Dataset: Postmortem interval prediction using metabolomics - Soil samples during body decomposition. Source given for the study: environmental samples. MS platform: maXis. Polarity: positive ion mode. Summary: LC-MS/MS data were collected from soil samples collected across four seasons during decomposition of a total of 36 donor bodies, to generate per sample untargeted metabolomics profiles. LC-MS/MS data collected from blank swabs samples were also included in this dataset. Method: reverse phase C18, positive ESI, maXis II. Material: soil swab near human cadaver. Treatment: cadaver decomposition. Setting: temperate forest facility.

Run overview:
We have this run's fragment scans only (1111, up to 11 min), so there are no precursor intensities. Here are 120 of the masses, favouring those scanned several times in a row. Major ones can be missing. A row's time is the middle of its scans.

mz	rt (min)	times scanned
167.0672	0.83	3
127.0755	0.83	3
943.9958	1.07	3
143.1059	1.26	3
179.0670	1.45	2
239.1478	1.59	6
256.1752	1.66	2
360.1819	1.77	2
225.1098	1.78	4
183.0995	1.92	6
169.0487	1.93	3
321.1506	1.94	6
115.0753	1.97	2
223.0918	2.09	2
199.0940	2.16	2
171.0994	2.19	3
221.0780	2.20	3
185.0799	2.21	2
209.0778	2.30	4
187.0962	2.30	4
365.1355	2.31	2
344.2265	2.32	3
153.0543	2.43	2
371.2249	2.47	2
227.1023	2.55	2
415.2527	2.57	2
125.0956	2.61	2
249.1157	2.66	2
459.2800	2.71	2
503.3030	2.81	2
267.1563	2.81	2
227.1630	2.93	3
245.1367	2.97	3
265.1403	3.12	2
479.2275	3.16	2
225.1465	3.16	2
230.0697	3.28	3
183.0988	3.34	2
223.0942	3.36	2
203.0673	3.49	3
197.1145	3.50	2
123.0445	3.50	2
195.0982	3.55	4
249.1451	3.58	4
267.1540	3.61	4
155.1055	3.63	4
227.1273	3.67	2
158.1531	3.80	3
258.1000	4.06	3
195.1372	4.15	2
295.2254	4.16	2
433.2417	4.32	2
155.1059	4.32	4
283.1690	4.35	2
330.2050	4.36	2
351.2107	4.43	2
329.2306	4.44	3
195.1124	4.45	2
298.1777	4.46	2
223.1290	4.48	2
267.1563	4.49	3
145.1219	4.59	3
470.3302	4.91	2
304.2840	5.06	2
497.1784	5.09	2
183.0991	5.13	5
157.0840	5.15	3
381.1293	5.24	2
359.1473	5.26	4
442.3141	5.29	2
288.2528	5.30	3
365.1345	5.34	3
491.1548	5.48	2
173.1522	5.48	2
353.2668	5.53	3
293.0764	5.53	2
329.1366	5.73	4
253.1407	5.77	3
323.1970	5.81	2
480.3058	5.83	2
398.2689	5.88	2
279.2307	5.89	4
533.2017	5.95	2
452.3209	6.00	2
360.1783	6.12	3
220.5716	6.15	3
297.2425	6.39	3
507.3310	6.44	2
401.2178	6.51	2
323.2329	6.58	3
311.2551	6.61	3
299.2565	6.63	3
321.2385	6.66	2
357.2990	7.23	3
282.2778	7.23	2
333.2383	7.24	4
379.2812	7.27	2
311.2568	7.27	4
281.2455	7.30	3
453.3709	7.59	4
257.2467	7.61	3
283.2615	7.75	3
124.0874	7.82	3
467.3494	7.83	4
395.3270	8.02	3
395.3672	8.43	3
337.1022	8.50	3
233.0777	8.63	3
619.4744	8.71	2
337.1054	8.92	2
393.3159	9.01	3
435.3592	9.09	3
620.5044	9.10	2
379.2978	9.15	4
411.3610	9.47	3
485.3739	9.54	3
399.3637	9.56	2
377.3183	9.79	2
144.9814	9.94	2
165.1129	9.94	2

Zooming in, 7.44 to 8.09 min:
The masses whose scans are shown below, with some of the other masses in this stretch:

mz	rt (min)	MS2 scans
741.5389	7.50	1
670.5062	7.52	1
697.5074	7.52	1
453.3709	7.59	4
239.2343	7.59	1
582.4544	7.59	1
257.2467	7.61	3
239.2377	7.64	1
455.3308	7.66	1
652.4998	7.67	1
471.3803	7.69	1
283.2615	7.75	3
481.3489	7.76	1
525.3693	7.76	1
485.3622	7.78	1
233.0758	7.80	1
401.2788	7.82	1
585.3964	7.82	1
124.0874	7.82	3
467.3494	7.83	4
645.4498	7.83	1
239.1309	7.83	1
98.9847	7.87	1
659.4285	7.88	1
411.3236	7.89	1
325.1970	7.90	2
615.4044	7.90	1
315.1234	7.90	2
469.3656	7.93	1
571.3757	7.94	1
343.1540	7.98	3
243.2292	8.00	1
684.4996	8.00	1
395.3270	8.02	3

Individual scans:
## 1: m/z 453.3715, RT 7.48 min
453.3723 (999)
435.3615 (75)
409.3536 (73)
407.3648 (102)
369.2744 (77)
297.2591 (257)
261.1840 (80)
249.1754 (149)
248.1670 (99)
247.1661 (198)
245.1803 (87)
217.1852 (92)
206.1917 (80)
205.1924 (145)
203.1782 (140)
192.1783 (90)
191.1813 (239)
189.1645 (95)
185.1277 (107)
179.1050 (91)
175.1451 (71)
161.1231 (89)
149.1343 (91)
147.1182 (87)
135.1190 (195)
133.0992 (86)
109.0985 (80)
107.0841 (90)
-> The ion is C31H49O2+.

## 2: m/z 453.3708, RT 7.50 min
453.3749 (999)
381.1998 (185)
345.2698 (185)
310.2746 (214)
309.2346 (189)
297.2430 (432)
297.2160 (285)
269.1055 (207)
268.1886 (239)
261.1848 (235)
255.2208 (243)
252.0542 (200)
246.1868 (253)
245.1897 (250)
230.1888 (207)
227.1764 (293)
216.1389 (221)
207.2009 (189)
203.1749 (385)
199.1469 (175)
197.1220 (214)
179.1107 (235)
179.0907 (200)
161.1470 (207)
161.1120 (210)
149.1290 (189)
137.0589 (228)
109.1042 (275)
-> Ion formula probably C31H49O2+. A better scan would help confirm this. Some main peaks are unassigned, so the spectrum may be mixed.

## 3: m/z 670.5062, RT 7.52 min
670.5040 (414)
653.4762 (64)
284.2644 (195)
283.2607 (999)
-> Likely CCCCCCCCCCCCCCCC(=O)OCCOCCOCCOCCOCCOCCOCCOCCOCCO or a close isomer (C34H68O11, [M+NH4]+). Estimated probability 0.71. Likely class: Fatty Acyls.
Peaks:
- 283.2607 C18H35O2+
- 653.4762 C34H69O11+ (NH3 lost)
- 670.5040 C34H72NO11+ precursor

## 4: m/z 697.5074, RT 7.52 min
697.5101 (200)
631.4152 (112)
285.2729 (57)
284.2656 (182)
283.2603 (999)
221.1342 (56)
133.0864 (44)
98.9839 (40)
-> Ion formula probably C36H73O12+. Another ion of the same compound would help confirm this. Estimated probability 0.74.
Peaks:
- 133.0864 C6H13O3+
- 221.1342 C17H17+
- 283.2603 C18H35O2+
- 697.5101 C36H73O12+ precursor

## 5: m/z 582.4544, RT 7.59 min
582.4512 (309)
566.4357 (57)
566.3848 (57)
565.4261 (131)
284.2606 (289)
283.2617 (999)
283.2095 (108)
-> The ion is C30H64NO9+. Estimated probability 0.99. Likely class: Fatty Acyls.
Peaks:
- 283.2617 C18H35O2+
- 284.2606 C17H34NO2+
- 565.4261 C30H61O9+ (NH3 lost)
- 582.4512 C30H64NO9+ precursor

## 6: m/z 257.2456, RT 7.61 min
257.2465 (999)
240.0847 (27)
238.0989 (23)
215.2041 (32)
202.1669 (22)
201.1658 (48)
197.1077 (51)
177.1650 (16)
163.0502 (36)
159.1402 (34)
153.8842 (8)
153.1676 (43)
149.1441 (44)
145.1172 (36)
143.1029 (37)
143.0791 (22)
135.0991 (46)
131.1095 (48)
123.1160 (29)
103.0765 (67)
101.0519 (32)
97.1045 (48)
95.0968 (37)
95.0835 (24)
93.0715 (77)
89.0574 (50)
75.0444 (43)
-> Ion formula probably C16H33O2+. May be an in-source fragment.

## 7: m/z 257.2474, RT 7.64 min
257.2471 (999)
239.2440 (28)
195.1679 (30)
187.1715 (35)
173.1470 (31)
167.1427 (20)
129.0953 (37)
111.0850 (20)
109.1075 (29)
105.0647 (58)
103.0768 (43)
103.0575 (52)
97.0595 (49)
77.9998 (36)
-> Ion formula probably C16H33O2+. A better scan would help confirm this.

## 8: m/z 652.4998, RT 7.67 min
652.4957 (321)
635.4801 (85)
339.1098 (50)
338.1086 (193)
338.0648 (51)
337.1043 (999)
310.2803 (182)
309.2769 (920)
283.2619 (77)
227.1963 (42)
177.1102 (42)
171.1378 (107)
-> The ion is C34H70NO10+.

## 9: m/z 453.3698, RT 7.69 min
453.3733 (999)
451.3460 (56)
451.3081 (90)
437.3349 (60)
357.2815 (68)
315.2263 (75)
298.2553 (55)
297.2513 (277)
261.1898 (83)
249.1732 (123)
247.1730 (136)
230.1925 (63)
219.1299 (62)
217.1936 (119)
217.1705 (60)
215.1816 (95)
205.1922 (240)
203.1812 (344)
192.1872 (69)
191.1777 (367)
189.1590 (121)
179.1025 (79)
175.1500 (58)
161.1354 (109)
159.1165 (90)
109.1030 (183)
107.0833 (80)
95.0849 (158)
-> Ion formula probably C31H49O2+.

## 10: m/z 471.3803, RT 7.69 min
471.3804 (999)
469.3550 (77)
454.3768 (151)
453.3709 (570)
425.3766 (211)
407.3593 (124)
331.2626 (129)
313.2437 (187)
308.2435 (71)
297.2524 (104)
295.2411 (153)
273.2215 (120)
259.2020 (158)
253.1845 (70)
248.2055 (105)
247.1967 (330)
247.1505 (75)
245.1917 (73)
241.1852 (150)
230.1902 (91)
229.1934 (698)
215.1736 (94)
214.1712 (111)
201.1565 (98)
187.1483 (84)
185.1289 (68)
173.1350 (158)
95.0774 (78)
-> Ion formula probably C31H51O3+. Estimated probability 0.84.
Peaks:
- 187.1483 C14H19+
- 229.1934 C17H25+
- 245.1917 C17H25O+
- 247.1505 C19H19+
- 273.2215 C19H29O+ (C12H22O2 lost)
- 295.2411 C22H31+ (C9H20O3 lost)
- 331.2626 C22H35O2+ (C9H16O lost)
- 425.3766 C30H49O+ (CH2O2 lost)
- 453.3709 C31H49O2+ (H2O lost)
- 471.3804 C31H51O3+ precursor
Chance of each structure for C31H50O3 [M+H]+:
- Eburicoic acid, C=C(CCC(C(=O)O)C1CCC2(C)C3=C(CCC12C)C1(C)CCC(O)C(C)(C)C1CC3)C(C)C: 0.15
- not listed: 0.85

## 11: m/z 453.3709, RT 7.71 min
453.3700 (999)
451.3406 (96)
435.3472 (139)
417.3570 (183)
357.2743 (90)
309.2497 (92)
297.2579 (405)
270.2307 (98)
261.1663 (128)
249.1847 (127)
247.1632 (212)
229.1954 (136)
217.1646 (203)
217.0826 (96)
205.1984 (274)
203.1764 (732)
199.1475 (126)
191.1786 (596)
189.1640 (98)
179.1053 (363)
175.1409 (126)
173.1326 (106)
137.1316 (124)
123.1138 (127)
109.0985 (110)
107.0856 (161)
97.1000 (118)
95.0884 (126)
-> Ion formula probably C31H49O2+.

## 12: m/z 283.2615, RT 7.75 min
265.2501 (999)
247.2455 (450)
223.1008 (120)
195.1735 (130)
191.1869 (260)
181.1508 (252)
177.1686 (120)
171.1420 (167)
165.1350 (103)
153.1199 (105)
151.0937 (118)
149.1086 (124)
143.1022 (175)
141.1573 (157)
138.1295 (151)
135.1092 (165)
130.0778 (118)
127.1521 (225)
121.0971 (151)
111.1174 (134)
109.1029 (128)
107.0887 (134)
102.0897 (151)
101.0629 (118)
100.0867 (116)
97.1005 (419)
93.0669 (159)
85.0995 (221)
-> Mass differences fit H2O to 265.2501. By mass alone: 111.1174 C8H15+, 109.1029 C8H13+, 97.1005 C7H13+, 85.0995 C6H13+.

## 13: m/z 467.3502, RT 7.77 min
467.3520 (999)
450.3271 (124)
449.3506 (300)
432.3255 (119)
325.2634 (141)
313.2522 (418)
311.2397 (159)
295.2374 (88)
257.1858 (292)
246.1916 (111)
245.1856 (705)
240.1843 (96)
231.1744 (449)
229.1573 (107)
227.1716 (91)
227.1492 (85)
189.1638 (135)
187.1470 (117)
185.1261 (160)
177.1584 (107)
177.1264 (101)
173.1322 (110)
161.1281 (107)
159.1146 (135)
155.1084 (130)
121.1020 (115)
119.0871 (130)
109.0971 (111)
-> Ion formula probably C31H47O3+. Another ion of the same compound would help confirm this.

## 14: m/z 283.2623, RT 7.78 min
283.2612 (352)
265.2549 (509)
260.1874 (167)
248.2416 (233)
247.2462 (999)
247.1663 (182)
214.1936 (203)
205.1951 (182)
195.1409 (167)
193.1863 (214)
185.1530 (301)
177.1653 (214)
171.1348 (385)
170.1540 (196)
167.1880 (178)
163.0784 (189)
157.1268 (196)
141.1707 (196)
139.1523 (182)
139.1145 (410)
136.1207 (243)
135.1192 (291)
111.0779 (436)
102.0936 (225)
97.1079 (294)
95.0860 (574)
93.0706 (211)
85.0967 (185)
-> The ion is C18H35O2+. Some main peaks are unassigned, so the spectrum may be mixed.

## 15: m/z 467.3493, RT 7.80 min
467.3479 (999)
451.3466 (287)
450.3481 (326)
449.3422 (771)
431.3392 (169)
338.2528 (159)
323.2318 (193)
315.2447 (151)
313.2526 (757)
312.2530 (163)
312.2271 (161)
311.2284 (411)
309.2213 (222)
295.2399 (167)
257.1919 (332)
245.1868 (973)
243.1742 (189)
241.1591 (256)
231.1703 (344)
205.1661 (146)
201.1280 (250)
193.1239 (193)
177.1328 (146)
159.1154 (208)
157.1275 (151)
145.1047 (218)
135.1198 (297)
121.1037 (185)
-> Ion formula probably C31H47O3+. Some main peaks are unassigned, so the spectrum may be mixed.

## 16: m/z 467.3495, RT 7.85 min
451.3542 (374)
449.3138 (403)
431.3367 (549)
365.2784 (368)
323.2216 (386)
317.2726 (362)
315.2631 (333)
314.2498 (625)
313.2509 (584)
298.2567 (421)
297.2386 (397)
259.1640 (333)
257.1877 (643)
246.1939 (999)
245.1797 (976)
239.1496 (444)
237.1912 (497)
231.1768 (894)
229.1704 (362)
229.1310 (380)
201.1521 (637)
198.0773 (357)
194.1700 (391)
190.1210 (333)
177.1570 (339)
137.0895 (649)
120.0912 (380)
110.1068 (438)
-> Ion formula probably C29H48NaO3+. Another ion of the same compound would help confirm this. Some main peaks are unassigned, so the spectrum may be mixed.

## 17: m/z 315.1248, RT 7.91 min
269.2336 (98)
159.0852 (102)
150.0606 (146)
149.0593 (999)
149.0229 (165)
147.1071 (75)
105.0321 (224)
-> Likely Diethylene glycol dibenzoate, O=C(OCCOCCOC(=O)c1ccccc1)c1ccccc1 (C18H18O5, [M+H]+). Estimated probability 0.87.
Peaks:
- 105.0321 C7H5O+ benzoyl
- 149.0229 C8H5O3+ (C10H14O2 lost)
- 149.0593 C9H9O2+ (*CCOC(=O)c1ccccc1)
Chance of each structure for C18H18O5 [M+H]+:
- Diethylene glycol dibenzoate, O=C(OCCOCCOC(=O)c1ccccc1)c1ccccc1: 0.87
- not listed: 0.13

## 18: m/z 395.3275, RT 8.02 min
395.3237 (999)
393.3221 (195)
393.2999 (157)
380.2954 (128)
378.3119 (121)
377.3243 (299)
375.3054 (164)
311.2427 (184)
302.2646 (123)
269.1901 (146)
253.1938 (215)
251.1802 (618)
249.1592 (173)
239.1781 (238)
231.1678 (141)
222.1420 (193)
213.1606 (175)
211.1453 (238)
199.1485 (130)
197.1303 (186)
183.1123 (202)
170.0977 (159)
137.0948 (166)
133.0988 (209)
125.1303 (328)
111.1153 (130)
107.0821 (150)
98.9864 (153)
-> By mass alone: 111.1153 C8H15+.

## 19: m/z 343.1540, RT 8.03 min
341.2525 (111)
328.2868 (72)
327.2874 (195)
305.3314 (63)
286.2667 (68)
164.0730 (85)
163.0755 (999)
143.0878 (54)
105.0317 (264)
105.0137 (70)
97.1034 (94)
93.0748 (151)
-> Tentatively Di(propylene glycol) dibenzoate, CC(COCC(C)OC(=O)c1ccccc1)OC(=O)c1ccccc1 (C20H22O5, [M+H]+). A better scan would help confirm this. Estimated probability 0.63.
Peaks:
- 105.0317 C7H5O+
- 163.0755 C10H11O2+ (C10H12O3 lost)
Chance of each structure for C20H22O5 [M+H]+:
- Di(propylene glycol) dibenzoate, CC(COCC(C)OC(=O)c1ccccc1)OC(=O)c1ccccc1: 0.63
- 2-(2-benzoyloxypropoxy)propyl benzoate, CC(COC(=O)c1ccccc1)OCC(C)OC(=O)c1ccccc1: 0.09
- 3-(3-benzoyloxypropoxy)propyl benzoate, O=C(OCCCOCCCOC(=O)c1ccccc1)c1ccccc1: 0.08
- 3-(2-benzoyloxypropoxy)propyl benzoate, CC(COCCCOC(=O)c1ccccc1)OC(=O)c1ccccc1: 0.03
- not listed: 0.17

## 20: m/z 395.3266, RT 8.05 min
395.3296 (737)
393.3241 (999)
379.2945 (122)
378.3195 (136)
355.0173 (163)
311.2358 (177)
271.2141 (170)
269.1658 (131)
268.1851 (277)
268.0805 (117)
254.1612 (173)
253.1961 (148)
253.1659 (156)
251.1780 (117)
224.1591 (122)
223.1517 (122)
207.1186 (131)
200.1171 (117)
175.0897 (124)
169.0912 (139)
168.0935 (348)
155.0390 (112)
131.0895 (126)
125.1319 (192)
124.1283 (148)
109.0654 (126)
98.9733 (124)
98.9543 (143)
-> By mass alone: 125.1319 C9H17+.

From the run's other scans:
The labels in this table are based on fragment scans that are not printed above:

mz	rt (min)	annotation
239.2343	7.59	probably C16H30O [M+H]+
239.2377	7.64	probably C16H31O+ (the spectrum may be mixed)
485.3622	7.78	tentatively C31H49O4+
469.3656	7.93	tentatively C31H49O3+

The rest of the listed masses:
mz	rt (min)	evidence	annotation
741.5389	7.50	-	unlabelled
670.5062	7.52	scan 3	likely CCCCCCCCCCCCCCCC(=O)OCCOCCOCCOCCOCCOCCOCCOCCOCCO or an isomer, C34H68O11 [M+NH4]+, usually a lab contaminant
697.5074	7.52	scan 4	tentatively C36H73O12+
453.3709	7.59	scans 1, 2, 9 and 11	probably C31H49O2+
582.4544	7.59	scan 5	C30H64NO9+
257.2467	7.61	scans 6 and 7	tentatively C16H33O2+
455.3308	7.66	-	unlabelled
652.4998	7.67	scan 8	probably C34H70NO10+
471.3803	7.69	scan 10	tentatively C31H51O3+
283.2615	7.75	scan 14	probably C18H35O2+ (the spectrum may be mixed)
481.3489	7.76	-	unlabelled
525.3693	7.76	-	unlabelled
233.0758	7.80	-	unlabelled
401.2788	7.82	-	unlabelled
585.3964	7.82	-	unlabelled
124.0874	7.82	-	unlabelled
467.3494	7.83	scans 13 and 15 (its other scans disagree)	tentatively C31H47O3+
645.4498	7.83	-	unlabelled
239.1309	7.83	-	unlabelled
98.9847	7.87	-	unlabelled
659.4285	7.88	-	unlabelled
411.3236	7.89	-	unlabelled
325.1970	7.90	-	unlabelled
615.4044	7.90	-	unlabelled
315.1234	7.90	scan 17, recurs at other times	likely Diethylene glycol dibenzoate, C18H18O5 [M+H]+, usually a lab contaminant (perhaps background, or a peak's tail)
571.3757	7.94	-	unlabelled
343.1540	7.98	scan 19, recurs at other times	tentatively Di(propylene glycol) dibenzoate, C20H22O5 [M+H]+, usually a lab contaminant (perhaps background, or a peak's tail)
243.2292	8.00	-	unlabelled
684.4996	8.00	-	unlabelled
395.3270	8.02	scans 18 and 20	unlabelled